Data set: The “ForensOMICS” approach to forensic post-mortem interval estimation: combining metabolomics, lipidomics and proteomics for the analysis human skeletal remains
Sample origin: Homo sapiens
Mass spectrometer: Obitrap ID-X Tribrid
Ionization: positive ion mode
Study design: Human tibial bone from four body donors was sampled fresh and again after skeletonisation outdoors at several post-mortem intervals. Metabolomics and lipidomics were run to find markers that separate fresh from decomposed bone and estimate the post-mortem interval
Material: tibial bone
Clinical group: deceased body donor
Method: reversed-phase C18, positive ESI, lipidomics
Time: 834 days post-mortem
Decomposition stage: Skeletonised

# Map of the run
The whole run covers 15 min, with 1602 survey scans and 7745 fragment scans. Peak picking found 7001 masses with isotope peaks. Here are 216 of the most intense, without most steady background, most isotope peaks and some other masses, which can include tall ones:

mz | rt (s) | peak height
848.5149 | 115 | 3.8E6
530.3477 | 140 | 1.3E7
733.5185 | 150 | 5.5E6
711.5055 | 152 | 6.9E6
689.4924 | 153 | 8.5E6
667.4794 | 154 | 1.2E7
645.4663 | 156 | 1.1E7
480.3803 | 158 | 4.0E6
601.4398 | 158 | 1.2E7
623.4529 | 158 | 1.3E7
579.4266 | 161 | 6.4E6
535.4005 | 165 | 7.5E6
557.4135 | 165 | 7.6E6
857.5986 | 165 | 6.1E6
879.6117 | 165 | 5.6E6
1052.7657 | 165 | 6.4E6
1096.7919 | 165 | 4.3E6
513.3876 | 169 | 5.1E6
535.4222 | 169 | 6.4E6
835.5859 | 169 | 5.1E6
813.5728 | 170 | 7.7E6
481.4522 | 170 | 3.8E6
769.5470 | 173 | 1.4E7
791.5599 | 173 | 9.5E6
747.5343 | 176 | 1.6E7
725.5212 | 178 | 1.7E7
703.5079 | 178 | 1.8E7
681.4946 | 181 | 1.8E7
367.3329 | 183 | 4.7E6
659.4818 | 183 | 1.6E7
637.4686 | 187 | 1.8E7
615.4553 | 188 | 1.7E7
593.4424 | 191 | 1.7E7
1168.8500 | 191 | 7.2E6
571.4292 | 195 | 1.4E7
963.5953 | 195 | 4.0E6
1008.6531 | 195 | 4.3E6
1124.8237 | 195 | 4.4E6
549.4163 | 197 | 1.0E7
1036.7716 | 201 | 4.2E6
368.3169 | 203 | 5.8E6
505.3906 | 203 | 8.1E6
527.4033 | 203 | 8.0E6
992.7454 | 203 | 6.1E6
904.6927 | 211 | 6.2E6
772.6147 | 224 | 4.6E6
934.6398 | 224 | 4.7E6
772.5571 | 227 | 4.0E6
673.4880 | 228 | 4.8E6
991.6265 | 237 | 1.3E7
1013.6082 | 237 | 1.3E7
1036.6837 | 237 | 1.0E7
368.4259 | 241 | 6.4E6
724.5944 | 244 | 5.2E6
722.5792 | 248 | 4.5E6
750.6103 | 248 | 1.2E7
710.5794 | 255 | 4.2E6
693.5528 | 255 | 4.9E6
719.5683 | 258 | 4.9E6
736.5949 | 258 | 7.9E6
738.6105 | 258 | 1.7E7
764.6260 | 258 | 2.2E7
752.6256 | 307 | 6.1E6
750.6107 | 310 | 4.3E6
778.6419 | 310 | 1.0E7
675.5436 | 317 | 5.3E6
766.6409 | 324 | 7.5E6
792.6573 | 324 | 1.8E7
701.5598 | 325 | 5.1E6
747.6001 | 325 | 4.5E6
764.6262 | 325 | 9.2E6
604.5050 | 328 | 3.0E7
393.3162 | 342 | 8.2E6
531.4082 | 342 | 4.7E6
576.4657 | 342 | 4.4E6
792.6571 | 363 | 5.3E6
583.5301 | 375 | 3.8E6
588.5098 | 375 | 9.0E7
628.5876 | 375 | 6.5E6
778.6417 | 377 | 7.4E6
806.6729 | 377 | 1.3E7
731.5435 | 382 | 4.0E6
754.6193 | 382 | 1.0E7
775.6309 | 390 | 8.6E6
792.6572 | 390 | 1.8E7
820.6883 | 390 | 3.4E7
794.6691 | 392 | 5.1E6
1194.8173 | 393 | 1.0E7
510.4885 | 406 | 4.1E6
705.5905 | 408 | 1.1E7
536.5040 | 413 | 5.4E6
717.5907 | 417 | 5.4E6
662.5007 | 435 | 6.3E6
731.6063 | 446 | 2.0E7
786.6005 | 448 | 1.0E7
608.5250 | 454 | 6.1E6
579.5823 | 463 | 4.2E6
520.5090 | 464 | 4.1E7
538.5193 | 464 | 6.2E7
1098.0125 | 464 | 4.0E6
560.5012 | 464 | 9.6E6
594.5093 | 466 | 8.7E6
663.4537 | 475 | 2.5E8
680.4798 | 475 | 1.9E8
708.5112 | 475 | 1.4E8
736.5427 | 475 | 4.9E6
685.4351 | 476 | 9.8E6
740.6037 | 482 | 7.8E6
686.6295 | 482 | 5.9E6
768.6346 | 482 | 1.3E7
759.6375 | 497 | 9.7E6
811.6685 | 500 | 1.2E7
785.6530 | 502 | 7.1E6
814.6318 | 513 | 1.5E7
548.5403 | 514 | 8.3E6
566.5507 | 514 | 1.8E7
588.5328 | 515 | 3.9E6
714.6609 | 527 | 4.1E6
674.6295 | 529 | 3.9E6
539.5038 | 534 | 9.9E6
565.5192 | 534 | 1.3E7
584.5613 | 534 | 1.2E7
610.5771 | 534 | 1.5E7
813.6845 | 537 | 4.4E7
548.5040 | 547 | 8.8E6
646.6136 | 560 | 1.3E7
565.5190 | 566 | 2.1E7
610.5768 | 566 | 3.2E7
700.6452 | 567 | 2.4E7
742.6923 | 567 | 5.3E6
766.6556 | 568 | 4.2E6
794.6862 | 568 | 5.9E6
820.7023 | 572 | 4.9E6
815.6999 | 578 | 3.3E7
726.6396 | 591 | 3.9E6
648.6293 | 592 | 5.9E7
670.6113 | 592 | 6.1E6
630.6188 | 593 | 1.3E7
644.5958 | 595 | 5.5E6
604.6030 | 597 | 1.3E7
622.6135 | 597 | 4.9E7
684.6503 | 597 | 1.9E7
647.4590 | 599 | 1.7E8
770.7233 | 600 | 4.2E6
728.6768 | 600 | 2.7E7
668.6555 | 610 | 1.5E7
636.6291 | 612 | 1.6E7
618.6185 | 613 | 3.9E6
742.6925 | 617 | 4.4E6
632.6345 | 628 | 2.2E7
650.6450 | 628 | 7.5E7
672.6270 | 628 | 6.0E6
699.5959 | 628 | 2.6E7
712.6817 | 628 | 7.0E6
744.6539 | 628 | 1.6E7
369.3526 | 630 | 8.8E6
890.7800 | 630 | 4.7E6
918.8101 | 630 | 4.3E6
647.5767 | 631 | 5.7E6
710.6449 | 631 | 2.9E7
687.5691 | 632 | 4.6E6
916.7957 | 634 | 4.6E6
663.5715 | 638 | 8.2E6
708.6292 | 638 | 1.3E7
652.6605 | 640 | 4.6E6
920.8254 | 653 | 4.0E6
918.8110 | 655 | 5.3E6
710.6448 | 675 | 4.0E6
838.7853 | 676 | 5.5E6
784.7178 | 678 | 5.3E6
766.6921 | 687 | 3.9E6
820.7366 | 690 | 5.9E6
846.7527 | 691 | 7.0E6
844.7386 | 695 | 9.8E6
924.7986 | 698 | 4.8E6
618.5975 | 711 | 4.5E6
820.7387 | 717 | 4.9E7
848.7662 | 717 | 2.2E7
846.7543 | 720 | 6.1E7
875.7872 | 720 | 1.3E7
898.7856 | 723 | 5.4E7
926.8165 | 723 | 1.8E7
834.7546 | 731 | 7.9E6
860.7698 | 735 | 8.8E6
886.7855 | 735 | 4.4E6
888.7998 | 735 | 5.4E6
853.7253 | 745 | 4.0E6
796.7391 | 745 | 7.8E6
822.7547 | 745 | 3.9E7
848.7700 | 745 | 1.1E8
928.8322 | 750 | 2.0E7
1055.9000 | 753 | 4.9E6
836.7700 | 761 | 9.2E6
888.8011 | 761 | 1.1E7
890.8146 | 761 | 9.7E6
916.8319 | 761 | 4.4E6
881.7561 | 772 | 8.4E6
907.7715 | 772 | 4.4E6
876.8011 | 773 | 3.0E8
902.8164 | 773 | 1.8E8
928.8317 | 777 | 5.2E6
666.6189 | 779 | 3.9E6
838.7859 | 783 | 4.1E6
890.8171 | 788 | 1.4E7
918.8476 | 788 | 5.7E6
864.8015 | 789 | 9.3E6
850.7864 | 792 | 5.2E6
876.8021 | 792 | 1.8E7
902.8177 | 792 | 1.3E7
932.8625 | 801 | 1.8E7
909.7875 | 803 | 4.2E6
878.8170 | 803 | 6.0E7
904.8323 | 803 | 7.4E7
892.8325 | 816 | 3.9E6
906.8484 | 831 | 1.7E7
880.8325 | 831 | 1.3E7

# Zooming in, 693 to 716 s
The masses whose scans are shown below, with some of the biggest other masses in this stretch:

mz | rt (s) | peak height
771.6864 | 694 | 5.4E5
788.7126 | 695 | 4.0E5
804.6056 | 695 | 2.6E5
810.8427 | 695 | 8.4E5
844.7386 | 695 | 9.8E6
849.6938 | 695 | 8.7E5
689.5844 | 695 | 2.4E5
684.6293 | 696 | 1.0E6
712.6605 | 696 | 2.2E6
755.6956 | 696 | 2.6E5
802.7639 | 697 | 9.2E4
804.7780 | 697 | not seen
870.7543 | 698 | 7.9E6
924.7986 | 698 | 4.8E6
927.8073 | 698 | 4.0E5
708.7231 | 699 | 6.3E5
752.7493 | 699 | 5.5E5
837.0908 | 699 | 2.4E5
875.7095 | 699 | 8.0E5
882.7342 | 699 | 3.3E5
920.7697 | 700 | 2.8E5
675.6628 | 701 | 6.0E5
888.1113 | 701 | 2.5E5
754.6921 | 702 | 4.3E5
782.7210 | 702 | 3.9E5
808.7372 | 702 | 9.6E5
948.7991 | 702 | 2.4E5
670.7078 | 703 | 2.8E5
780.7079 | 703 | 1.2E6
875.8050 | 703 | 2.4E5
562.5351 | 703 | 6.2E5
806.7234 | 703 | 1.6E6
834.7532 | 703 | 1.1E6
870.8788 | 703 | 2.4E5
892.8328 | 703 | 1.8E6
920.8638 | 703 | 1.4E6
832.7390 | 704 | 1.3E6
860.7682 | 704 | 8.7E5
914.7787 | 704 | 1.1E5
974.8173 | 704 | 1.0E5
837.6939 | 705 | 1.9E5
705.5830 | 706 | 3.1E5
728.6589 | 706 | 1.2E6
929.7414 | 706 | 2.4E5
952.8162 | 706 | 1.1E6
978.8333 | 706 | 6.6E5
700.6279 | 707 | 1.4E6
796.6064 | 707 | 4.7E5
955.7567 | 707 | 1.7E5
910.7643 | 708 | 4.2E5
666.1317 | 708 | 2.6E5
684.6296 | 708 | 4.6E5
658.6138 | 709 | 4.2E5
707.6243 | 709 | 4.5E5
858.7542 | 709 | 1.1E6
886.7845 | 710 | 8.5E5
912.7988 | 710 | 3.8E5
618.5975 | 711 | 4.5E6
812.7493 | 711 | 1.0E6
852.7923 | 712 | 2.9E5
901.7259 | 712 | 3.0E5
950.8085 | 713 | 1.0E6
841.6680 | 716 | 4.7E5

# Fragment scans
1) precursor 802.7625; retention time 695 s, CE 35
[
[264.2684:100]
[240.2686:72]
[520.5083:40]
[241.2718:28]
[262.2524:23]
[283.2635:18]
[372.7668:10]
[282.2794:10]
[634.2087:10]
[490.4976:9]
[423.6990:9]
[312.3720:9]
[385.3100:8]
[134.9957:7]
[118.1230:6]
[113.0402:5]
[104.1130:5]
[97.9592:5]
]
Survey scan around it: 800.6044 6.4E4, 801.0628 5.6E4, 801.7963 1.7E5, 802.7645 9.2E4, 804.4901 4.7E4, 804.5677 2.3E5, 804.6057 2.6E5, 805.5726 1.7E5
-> Tentative composition C52H100NO4+. A better scan would help confirm this.
Peak assignments: 520.5083: C34H66NO2+; 490.4976: C33H64NO+; 385.3100: C26H41O2+; 283.2635: C18H35O2+; 282.2794: C18H36NO+; 264.2684: C18H34N+; 262.2524: C18H32N+; 240.2686: C16H34N+; 118.1230: C6H16NO+

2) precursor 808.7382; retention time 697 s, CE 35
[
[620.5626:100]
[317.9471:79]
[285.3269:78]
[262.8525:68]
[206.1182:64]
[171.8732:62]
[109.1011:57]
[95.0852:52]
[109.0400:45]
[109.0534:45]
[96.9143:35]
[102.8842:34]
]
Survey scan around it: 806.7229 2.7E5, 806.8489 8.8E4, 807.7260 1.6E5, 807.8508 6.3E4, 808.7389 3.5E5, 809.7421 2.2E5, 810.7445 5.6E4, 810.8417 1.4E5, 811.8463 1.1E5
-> Tentative composition C50H98NO6+.

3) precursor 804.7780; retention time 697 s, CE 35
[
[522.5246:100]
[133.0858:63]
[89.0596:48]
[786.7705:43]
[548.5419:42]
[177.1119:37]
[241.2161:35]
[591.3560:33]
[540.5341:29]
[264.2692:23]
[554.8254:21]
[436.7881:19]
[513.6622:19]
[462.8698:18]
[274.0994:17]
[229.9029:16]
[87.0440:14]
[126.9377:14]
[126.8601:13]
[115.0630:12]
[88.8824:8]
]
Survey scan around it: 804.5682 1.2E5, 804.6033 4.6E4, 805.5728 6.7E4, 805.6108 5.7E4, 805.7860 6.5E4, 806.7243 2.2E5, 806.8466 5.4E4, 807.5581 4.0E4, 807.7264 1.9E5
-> Tentative composition C52H102NO4+. A better scan would help confirm this.
Peak assignments: 786.7705: C52H100NO3+ (H2O lost); 540.5341: C34H70NO3+; 522.5246: C34H68NO2+; 264.2692: C18H34N+; 241.2161: C15H29O2+; 87.0440: C4H7O2+

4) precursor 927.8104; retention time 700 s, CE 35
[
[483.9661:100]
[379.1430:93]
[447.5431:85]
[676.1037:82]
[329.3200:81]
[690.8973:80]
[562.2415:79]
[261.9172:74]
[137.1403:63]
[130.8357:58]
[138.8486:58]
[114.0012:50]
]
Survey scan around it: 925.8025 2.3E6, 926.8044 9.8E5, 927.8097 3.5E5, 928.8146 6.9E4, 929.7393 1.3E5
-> Tentative composition C58H107N2O6+. This ion alone may not settle the call. Some main peaks are unassigned, so the spectrum may be mixed.

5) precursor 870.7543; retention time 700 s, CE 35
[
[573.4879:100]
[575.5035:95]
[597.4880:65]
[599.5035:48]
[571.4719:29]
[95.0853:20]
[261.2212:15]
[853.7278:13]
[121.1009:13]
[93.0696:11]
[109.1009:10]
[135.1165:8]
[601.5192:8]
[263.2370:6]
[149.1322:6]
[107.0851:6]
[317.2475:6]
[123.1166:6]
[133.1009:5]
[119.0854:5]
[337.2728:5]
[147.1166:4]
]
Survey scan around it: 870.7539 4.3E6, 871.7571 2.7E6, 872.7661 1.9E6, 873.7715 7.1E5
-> Level 3: TG 52:5 | C55H96O6 | [M+NH4]+.
Peak assignments: 853.7278: C55H97O6+ (NH3 lost); 601.5192: C39H69O4+; 599.5035: C39H67O4+; 597.4880: C39H65O4+; 575.5035: C37H67O4+; 573.4879: C37H65O4+; 571.4719: C37H63O4+; 337.2728: C21H37O3+; 317.2475: C21H33O2+; 263.2370: C18H31O+; 261.2212: C18H29O+; 149.1322: C11H17+; 147.1166: C11H15+; 135.1165: C10H15+; 123.1166: C9H15+; 121.1009: C9H13+; 119.0854: C9H11+; 109.1009: C8H13+; 107.0851: C8H11+; 95.0853: C7H11+; 93.0696: C7H9+

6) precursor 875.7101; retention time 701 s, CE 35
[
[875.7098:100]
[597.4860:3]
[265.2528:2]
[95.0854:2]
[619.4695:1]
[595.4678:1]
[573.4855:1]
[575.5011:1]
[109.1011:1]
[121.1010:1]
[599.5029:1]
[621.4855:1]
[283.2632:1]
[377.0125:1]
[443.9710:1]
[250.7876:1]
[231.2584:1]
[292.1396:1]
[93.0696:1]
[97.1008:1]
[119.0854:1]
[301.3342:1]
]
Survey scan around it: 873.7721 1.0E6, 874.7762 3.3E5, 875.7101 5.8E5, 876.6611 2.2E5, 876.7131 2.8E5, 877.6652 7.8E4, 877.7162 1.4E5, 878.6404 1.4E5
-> Elutes with scan 5, and the two masses fit one molecule, C55H96O6, as [M+NH4]+ there and [M+Na]+ here. So this ion is probably C55H96NaO6+.
Peak assignments: 875.7098: C55H96NaO6+ (precursor); 619.4695: C39H64NaO4+; 599.5029: C39H67O4+; 595.4678: C37H64NaO4+; 283.2632: C18H35O2+; 265.2528: C18H33O+; 121.1010: C9H13+; 119.0854: C9H11+; 109.1011: C8H13+; 97.1008: C7H13+; 95.0854: C7H11+; 93.0696: C7H9+

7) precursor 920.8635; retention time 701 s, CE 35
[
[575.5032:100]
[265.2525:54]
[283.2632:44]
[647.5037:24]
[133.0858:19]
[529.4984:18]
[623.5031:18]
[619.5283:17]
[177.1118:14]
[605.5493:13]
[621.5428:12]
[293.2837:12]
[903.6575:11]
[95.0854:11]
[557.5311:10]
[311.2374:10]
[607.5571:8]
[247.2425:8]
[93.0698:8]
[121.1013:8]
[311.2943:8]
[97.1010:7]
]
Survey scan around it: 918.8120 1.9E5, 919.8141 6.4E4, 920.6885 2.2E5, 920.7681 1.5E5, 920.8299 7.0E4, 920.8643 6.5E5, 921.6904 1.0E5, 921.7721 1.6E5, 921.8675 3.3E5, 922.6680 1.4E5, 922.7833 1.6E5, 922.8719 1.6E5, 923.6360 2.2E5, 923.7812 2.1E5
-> Tentative composition C58H114NO6+.

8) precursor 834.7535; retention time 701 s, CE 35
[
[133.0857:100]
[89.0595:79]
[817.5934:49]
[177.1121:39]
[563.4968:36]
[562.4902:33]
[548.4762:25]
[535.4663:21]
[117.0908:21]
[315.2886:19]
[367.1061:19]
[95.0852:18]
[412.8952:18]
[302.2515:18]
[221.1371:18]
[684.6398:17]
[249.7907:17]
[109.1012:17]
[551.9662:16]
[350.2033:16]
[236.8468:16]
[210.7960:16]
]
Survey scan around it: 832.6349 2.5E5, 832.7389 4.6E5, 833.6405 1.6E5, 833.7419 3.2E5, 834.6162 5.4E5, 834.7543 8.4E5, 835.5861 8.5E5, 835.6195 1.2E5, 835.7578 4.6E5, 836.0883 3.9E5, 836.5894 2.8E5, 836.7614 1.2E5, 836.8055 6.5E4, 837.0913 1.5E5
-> Tentative composition C52H100NO6+.

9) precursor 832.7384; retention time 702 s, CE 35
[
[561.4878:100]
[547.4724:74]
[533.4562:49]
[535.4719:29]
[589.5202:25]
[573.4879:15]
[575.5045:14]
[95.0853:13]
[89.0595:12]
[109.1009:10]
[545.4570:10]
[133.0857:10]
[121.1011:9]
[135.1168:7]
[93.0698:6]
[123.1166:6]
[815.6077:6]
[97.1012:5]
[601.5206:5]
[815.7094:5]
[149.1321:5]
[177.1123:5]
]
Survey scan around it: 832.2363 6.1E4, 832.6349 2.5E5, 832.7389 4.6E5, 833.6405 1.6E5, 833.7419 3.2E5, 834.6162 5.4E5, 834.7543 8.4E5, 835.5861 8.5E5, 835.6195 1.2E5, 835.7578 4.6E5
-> triacylglycerol; TG 49:3; C52H94O6; [M+NH4]+. Only the total of carbons and double bonds is known.
Peak assignments: 815.7094: C52H95O6+ (NH3 lost); 601.5206: C39H69O4+; 589.5202: C38H69O4+; 575.5045: C37H67O4+; 573.4879: C37H65O4+; 561.4878: C36H65O4+; 547.4724: C35H63O4+; 545.4570: C35H61O4+; 535.4719: C34H63O4+; 533.4562: C34H61O4+; 149.1321: C11H17+; 135.1168: C10H15+; 123.1166: C9H15+; 121.1011: C9H13+; 109.1009: C8H13+; 97.1012: C7H13+; 95.0853: C7H11+; 93.0698: C7H9+

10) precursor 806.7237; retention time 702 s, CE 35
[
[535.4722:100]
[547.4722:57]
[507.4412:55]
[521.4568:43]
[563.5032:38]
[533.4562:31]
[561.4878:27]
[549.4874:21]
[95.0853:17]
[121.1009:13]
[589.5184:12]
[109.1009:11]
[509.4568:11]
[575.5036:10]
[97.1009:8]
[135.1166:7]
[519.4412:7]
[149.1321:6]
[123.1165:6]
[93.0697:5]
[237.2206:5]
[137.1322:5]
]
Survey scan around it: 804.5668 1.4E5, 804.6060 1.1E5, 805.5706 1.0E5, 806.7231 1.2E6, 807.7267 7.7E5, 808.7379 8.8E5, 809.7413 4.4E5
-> [M+NH4]+ of TG 47:2, C50H92O6 (rule-based lipid annotation). Sum composition; the individual chains are not resolved.
Peak assignments: 589.5184: C38H69O4+; 575.5036: C37H67O4+; 563.5032: C36H67O4+; 561.4878: C36H65O4+; 549.4874: C35H65O4+; 547.4722: C35H63O4+; 535.4722: C34H63O4+; 533.4562: C34H61O4+; 521.4568: C33H61O4+; 519.4412: C33H59O4+; 509.4568: C32H61O4+; 507.4412: C32H59O4+; 237.2206: C16H29O+; 149.1321: C11H17+; 137.1322: C10H17+; 135.1166: C10H15+; 123.1165: C9H15+; 121.1009: C9H13+; 109.1009: C8H13+; 97.1009: C7H13+; 95.0853: C7H11+; 93.0697: C7H9+

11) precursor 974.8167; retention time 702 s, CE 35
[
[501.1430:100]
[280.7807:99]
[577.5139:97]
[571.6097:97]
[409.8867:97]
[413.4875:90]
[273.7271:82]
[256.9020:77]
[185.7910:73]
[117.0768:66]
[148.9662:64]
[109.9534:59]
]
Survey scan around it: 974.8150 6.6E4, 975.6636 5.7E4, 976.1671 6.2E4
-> Tentative composition C63H108NO6+. Some main peaks are unassigned, so the spectrum may be mixed.

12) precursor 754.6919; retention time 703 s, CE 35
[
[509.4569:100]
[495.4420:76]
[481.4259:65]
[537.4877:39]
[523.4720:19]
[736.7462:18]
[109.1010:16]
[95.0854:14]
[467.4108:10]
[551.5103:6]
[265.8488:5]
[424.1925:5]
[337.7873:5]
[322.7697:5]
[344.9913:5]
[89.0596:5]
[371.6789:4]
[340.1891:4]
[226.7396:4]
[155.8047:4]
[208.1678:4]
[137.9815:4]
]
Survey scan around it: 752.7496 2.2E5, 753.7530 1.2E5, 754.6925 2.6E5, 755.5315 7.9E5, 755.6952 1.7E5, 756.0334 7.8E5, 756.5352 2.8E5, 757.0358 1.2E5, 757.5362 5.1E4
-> [M+NH4]+ of TG 43:0, C46H88O6 (rule-based lipid annotation).
Peak assignments: 537.4877: C34H65O4+; 523.4720: C33H63O4+; 509.4569: C32H61O4+; 495.4420: C31H59O4+; 481.4259: C30H57O4+; 467.4108: C29H55O4+; 109.1010: C8H13+; 95.0854: C7H11+

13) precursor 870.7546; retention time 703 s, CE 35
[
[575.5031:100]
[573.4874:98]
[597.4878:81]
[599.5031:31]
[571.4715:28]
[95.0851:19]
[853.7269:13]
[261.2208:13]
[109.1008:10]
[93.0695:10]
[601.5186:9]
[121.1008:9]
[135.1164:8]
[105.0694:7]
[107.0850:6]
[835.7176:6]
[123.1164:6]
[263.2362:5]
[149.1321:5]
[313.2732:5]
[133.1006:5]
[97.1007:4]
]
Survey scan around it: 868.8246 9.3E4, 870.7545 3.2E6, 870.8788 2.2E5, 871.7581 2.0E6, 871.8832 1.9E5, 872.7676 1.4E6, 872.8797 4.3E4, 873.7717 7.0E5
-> Lipid: TG 52:5 (C55H96O6, [M+NH4]+).
Peak assignments: 853.7269: C55H97O6+ (NH3 lost); 835.7176: C55H95O5+ (H2O + NH3 lost); 601.5186: C39H69O4+; 599.5031: C39H67O4+; 597.4878: C39H65O4+; 575.5031: C37H67O4+; 573.4874: C37H65O4+; 571.4715: C37H63O4+; 313.2732: C19H37O3+; 263.2362: C18H31O+; 261.2208: C18H29O+; 149.1321: C11H17+; 135.1164: C10H15+; 123.1164: C9H15+; 121.1008: C9H13+; 109.1008: C8H13+; 107.0850: C8H11+; 105.0694: C8H9+; 97.1007: C7H13+; 95.0851: C7H11+; 93.0695: C7H9+

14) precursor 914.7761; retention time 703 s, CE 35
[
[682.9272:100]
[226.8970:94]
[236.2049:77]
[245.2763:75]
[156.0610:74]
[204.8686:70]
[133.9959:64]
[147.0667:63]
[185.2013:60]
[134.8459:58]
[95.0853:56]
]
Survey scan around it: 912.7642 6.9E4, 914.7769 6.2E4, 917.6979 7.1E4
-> The ion is C57H104NO7+. A better scan would help confirm this. Some main peaks are unassigned, so the spectrum may be mixed.

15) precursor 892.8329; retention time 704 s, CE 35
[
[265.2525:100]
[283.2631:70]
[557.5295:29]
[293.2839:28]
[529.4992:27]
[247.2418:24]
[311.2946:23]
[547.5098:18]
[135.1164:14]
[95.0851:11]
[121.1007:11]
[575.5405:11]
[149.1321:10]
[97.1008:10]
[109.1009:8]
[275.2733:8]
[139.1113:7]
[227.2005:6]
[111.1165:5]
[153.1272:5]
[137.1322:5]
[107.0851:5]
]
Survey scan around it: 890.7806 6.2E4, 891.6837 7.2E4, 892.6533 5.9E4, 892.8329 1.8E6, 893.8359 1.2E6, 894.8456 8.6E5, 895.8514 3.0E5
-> Tentative composition C56H110NO6+.
Peak assignments: 575.5405: C38H71O3+; 547.5098: C36H67O3+; 311.2946: C20H39O2+; 293.2839: C20H37O+; 283.2631: C18H35O2+; 275.2733: C20H35+; 265.2525: C18H33O+; 247.2418: C18H31+; 227.2005: C14H27O2+; 153.1272: C10H17O+; 149.1321: C11H17+; 139.1113: C9H15O+; 137.1322: C10H17+; 135.1164: C10H15+; 121.1007: C9H13+; 111.1165: C8H15+; 109.1009: C8H13+; 107.0851: C8H11+; 97.1008: C7H13+; 95.0851: C7H11+

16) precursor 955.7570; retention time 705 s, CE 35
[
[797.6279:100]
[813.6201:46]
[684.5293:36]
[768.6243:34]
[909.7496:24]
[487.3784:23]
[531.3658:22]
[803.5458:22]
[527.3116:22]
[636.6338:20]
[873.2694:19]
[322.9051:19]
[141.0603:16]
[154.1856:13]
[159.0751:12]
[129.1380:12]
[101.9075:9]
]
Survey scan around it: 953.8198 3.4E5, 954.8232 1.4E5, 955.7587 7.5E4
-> Mass differences fit CH2O2 to 909.7496. By mass alone: 129.1380 C7H17N2+.

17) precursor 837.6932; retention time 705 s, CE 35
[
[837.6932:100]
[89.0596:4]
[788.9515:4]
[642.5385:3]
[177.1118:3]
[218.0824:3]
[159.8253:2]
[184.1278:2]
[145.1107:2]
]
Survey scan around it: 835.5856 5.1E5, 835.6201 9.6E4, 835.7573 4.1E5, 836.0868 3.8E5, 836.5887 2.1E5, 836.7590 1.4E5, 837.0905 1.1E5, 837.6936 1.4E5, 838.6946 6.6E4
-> Comes out with scan 9, and the two masses fit one molecule, C52H94O6, as [M+NH4]+ there and [M+Na]+ here. Without that clue: Tentative composition C54H93O6+. A better scan would help confirm this.

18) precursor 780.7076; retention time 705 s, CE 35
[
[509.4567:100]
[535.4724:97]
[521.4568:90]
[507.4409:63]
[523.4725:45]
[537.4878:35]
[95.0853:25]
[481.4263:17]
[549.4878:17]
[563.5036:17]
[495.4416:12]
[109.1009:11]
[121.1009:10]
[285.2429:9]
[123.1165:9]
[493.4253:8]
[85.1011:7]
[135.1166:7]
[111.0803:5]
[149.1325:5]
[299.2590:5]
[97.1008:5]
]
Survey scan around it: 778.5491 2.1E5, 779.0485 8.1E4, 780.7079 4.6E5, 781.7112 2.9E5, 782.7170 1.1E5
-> Lipid: TG 45:1 (C48H90O6, [M+NH4]+). Sum composition; the individual chains are not resolved.
Peak assignments: 563.5036: C36H67O4+; 549.4878: C35H65O4+; 537.4878: C34H65O4+; 535.4724: C34H63O4+; 523.4725: C33H63O4+; 521.4568: C33H61O4+; 509.4567: C32H61O4+; 507.4409: C32H59O4+; 495.4416: C31H59O4+; 493.4253: C31H57O4+; 481.4263: C30H57O4+; 285.2429: C17H33O3+; 149.1325: C11H17+; 135.1166: C10H15+; 123.1165: C9H15+; 121.1009: C9H13+; 111.0803: C7H11O+; 109.1009: C8H13+; 97.1008: C7H13+; 95.0853: C7H11+; 85.1011: C6H13+

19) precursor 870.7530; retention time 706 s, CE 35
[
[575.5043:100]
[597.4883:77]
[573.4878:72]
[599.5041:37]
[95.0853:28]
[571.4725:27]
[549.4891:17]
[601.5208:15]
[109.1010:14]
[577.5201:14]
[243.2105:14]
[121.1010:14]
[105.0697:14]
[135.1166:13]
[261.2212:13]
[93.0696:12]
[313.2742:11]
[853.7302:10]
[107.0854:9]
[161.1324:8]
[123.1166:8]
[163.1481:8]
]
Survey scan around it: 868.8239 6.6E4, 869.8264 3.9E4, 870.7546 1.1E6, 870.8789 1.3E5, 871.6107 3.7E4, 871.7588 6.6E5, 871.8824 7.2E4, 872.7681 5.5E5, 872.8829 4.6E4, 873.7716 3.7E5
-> Level 3: TG 52:5 | C55H96O6 | [M+NH4]+. Sum composition; the individual chains are not resolved.
Peak assignments: 853.7302: C55H97O6+ (NH3 lost); 601.5208: C39H69O4+; 599.5041: C39H67O4+; 597.4883: C39H65O4+; 577.5201: C37H69O4+; 575.5043: C37H67O4+; 573.4878: C37H65O4+; 571.4725: C37H63O4+; 313.2742: C19H37O3+; 261.2212: C18H29O+; 243.2105: C18H27+; 163.1481: C12H19+; 161.1324: C12H17+; 135.1166: C10H15+; 123.1166: C9H15+; 121.1010: C9H13+; 109.1010: C8H13+; 107.0854: C8H11+; 105.0697: C8H9+; 95.0853: C7H11+; 93.0696: C7H9+

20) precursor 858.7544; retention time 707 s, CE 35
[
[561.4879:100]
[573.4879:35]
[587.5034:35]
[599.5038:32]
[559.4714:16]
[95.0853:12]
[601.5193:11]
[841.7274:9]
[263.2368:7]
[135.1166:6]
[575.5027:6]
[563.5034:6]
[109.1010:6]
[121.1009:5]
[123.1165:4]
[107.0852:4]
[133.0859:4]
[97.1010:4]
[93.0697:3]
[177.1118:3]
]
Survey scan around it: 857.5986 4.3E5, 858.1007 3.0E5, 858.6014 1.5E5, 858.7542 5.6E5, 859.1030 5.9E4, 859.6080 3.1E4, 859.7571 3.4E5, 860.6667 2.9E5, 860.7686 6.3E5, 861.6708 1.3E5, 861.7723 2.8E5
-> [M+NH4]+ of TG 51:4, C54H96O6 (rule-based lipid annotation).
Peak assignments: 841.7274: C54H97O6+ (NH3 lost); 601.5193: C39H69O4+; 599.5038: C39H67O4+; 587.5034: C38H67O4+; 575.5027: C37H67O4+; 573.4879: C37H65O4+; 563.5034: C36H67O4+; 561.4879: C36H65O4+; 559.4714: C36H63O4+; 263.2368: C18H31O+; 135.1166: C10H15+; 123.1165: C9H15+; 121.1009: C9H13+; 109.1010: C8H13+; 107.0852: C8H11+; 95.0853: C7H11+

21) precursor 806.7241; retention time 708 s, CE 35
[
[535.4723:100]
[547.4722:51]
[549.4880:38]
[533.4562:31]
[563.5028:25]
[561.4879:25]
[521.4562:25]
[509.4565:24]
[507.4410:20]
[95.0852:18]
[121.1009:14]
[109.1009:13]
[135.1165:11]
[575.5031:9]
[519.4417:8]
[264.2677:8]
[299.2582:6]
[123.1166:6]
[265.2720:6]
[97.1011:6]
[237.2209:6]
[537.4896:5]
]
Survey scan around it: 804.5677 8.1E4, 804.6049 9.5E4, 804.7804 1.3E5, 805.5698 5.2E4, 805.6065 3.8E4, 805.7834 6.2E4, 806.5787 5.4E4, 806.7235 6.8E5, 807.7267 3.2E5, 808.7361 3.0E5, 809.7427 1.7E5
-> Level 3: TG 47:2 | C50H92O6 | [M+NH4]+.
Peak assignments: 575.5031: C37H67O4+; 563.5028: C36H67O4+; 561.4879: C36H65O4+; 549.4880: C35H65O4+; 547.4722: C35H63O4+; 535.4723: C34H63O4+; 533.4562: C34H61O4+; 521.4562: C33H61O4+; 519.4417: C33H59O4+; 509.4565: C32H61O4+; 507.4410: C32H59O4+; 299.2582: C18H35O3+; 264.2677: C18H34N+; 237.2209: C16H29O+; 135.1165: C10H15+; 123.1166: C9H15+; 121.1009: C9H13+; 109.1009: C8H13+; 97.1011: C7H13+; 95.0852: C7H11+

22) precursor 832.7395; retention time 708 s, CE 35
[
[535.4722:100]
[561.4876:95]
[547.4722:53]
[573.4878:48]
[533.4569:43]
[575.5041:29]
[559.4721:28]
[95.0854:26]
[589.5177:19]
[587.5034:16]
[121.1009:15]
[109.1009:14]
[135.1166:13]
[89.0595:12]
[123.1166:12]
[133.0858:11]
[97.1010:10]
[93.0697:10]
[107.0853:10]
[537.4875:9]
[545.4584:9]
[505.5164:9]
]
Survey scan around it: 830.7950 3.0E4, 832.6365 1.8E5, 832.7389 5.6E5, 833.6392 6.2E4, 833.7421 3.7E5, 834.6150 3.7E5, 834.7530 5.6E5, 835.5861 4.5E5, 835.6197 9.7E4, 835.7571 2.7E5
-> Level 3: TG 49:3 | C52H94O6 | [M+NH4]+.
Peak assignments: 589.5177: C38H69O4+; 587.5034: C38H67O4+; 575.5041: C37H67O4+; 573.4878: C37H65O4+; 561.4876: C36H65O4+; 559.4721: C36H63O4+; 547.4722: C35H63O4+; 537.4875: C34H65O4+; 535.4722: C34H63O4+; 533.4569: C34H61O4+; 135.1166: C10H15+; 123.1166: C9H15+; 121.1009: C9H13+; 109.1009: C8H13+; 107.0853: C8H11+; 97.1010: C7H13+; 95.0854: C7H11+; 93.0697: C7H9+

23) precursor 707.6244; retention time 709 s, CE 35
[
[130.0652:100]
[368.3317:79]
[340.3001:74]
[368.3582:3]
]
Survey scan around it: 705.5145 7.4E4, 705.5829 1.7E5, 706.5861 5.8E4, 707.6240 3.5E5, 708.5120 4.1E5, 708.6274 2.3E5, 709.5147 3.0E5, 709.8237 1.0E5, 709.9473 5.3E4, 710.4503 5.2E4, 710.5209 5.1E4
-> By mass alone: 130.0652 C9H8N+. Possible markers: 130.0652 (indole methylene). Tentative formulas, best first: C50H79N2+ 0.28.

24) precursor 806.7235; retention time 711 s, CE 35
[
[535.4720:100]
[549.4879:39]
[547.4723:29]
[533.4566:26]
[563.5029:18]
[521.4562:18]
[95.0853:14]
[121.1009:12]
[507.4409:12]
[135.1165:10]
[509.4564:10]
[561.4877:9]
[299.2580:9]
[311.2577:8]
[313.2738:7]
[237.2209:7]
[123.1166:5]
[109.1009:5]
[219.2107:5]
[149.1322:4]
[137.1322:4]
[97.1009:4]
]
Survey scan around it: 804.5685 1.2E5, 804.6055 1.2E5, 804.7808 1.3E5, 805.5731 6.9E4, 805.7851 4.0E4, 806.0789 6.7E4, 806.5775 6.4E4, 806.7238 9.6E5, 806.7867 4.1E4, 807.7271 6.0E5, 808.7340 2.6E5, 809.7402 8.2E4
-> triacylglycerol; TG 47:2; C50H92O6; [M+NH4]+.
Peak assignments: 563.5029: C36H67O4+; 561.4877: C36H65O4+; 549.4879: C35H65O4+; 547.4723: C35H63O4+; 535.4720: C34H63O4+; 533.4566: C34H61O4+; 521.4562: C33H61O4+; 509.4564: C32H61O4+; 507.4409: C32H59O4+; 313.2738: C19H37O3+; 311.2577: C19H35O3+; 299.2580: C18H35O3+; 237.2209: C16H29O+; 219.2107: C16H27+; 149.1322: C11H17+; 137.1322: C10H17+; 135.1165: C10H15+; 123.1166: C9H15+; 121.1009: C9H13+; 109.1009: C8H13+; 97.1009: C7H13+; 95.0853: C7H11+

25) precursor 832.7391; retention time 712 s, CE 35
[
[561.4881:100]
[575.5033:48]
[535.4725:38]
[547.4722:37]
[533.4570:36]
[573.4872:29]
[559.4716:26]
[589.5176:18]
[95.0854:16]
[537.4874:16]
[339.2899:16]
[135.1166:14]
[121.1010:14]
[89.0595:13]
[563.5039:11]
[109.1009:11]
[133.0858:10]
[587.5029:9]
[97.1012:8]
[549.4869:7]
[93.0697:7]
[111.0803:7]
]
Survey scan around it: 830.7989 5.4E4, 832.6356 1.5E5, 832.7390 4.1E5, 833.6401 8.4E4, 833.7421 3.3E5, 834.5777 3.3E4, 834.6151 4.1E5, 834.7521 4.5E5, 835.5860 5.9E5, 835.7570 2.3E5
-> Lipid: TG 49:3 (C52H94O6, [M+NH4]+). Sum composition; the individual chains are not resolved.
Peak assignments: 589.5176: C38H69O4+; 587.5029: C38H67O4+; 575.5033: C37H67O4+; 573.4872: C37H65O4+; 563.5039: C36H67O4+; 561.4881: C36H65O4+; 559.4716: C36H63O4+; 549.4869: C35H65O4+; 547.4722: C35H63O4+; 537.4874: C34H65O4+; 535.4725: C34H63O4+; 533.4570: C34H61O4+; 339.2899: C21H39O3+; 135.1166: C10H15+; 121.1010: C9H13+; 111.0803: C7H11O+; 109.1009: C8H13+; 97.1012: C7H13+; 95.0854: C7H11+; 93.0697: C7H9+

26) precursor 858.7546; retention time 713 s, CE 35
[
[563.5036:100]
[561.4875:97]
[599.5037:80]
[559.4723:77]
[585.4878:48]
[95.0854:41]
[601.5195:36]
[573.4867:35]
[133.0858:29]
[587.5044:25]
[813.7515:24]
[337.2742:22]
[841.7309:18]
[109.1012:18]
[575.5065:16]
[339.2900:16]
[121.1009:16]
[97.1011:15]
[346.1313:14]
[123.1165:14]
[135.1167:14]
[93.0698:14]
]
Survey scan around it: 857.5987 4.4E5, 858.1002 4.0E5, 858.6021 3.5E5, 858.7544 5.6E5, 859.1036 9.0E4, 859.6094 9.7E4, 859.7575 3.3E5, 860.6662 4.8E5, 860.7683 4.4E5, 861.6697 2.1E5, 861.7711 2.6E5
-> triacylglycerol; TG 51:4; C54H96O6; [M+NH4]+. Sum composition; the individual chains are not resolved.
Peak assignments: 601.5195: C39H69O4+; 599.5037: C39H67O4+; 587.5044: C38H67O4+; 585.4878: C38H65O4+; 573.4867: C37H65O4+; 563.5036: C36H67O4+; 561.4875: C36H65O4+; 559.4723: C36H63O4+; 339.2900: C21H39O3+; 337.2742: C21H37O3+; 135.1167: C10H15+; 123.1165: C9H15+; 121.1009: C9H13+; 109.1012: C8H13+; 97.1011: C7H13+; 95.0854: C7H11+; 93.0698: C7H9+

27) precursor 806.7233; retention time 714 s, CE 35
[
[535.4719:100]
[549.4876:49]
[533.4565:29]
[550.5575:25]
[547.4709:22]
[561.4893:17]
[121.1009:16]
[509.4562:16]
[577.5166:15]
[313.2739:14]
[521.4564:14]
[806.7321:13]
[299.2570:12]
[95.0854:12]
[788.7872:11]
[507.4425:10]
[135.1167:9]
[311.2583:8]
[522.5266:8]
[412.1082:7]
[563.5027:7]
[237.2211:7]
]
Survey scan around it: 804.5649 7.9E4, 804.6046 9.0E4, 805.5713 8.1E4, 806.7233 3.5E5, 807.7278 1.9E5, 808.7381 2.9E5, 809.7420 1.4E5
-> Level 3: TG 47:2 | C50H92O6 | [M+NH4]+.
Peak assignments: 577.5166: C37H69O4+; 563.5027: C36H67O4+; 561.4893: C36H65O4+; 549.4876: C35H65O4+; 547.4709: C35H63O4+; 535.4719: C34H63O4+; 533.4565: C34H61O4+; 521.4564: C33H61O4+; 509.4562: C32H61O4+; 313.2739: C19H37O3+; 311.2583: C19H35O3+; 299.2570: C18H35O3+; 237.2211: C16H29O+; 135.1167: C10H15+; 121.1009: C9H13+; 95.0854: C7H11+

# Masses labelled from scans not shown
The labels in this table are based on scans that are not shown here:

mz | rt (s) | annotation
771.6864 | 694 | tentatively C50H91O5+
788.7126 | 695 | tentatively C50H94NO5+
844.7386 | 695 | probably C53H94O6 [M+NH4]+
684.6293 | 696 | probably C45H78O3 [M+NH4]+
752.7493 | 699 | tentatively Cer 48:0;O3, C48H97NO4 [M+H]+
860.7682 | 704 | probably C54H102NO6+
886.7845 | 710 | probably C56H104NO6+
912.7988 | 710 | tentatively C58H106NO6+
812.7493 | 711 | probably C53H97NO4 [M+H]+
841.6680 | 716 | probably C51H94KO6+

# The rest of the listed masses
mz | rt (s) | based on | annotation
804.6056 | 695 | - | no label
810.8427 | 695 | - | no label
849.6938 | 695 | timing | probably [M+Na]+ of the molecule that gives 844.7386 (C53H94O6)
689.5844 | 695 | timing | probably [M+Na]+ of the molecule that gives 684.6293 (C45H78O3)
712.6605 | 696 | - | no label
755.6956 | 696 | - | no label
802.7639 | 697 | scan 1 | tentatively C52H100NO4+
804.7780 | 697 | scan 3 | tentatively C52H102NO4+ (not in the survey scan, so doubtful)
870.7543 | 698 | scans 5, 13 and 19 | TG 52:5, C55H96O6 [M+NH4]+
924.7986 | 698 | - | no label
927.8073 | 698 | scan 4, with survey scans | probably an isotope peak of 924.7986, and not the ion that its scan alone suggests
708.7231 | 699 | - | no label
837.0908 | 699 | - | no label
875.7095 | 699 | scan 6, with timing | probably [M+Na]+ of the molecule that gives 870.7543 (TG 52:5)
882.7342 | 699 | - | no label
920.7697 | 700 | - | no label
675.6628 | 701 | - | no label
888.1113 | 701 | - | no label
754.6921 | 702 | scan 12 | TG 43:0, C46H88O6 [M+NH4]+
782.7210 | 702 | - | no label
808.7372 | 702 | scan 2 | tentatively C50H98NO6+
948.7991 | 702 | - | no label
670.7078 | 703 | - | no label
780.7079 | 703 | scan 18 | TG 45:1, C48H90O6 [M+NH4]+
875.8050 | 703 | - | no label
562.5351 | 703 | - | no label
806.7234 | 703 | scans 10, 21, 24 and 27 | TG 47:2, C50H92O6 [M+NH4]+
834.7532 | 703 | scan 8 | tentatively C52H100NO6+
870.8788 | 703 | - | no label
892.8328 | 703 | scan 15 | tentatively C56H110NO6+
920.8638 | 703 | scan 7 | tentatively C58H114NO6+
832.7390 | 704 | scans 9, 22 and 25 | TG 49:3, C52H94O6 [M+NH4]+
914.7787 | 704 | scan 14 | probably C57H104NO7+ (the spectrum may be mixed)
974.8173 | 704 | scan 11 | tentatively C63H108NO6+ (the spectrum may be mixed)
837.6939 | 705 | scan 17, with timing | tentatively C54H93O6+, though it may just be [M+Na]+ of the molecule that gives 832.7390 (TG 49:3)
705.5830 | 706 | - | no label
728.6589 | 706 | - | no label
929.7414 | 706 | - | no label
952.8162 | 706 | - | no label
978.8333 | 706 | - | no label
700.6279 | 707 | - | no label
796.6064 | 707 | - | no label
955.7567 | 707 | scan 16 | no label
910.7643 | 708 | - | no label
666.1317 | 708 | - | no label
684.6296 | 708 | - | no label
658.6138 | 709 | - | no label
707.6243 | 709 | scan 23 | no label
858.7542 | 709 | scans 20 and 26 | TG 51:4, C54H96O6 [M+NH4]+
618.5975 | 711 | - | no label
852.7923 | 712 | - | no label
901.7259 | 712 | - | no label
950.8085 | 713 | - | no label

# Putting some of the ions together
- At 695 s, 2 masses probably come from one molecule, C53H94O6: 844.7386 [M+NH4]+ and 849.6938 [M+Na]+.
- At 696 s, 2 masses probably come from one molecule, C45H78O3: 684.6293 [M+NH4]+ and 689.5844 [M+Na]+.
- At 698 s, 2 masses probably come from one molecule, TG 52:5 (C55H96O6): 870.7543 [M+NH4]+ and 875.7095 [M+Na]+.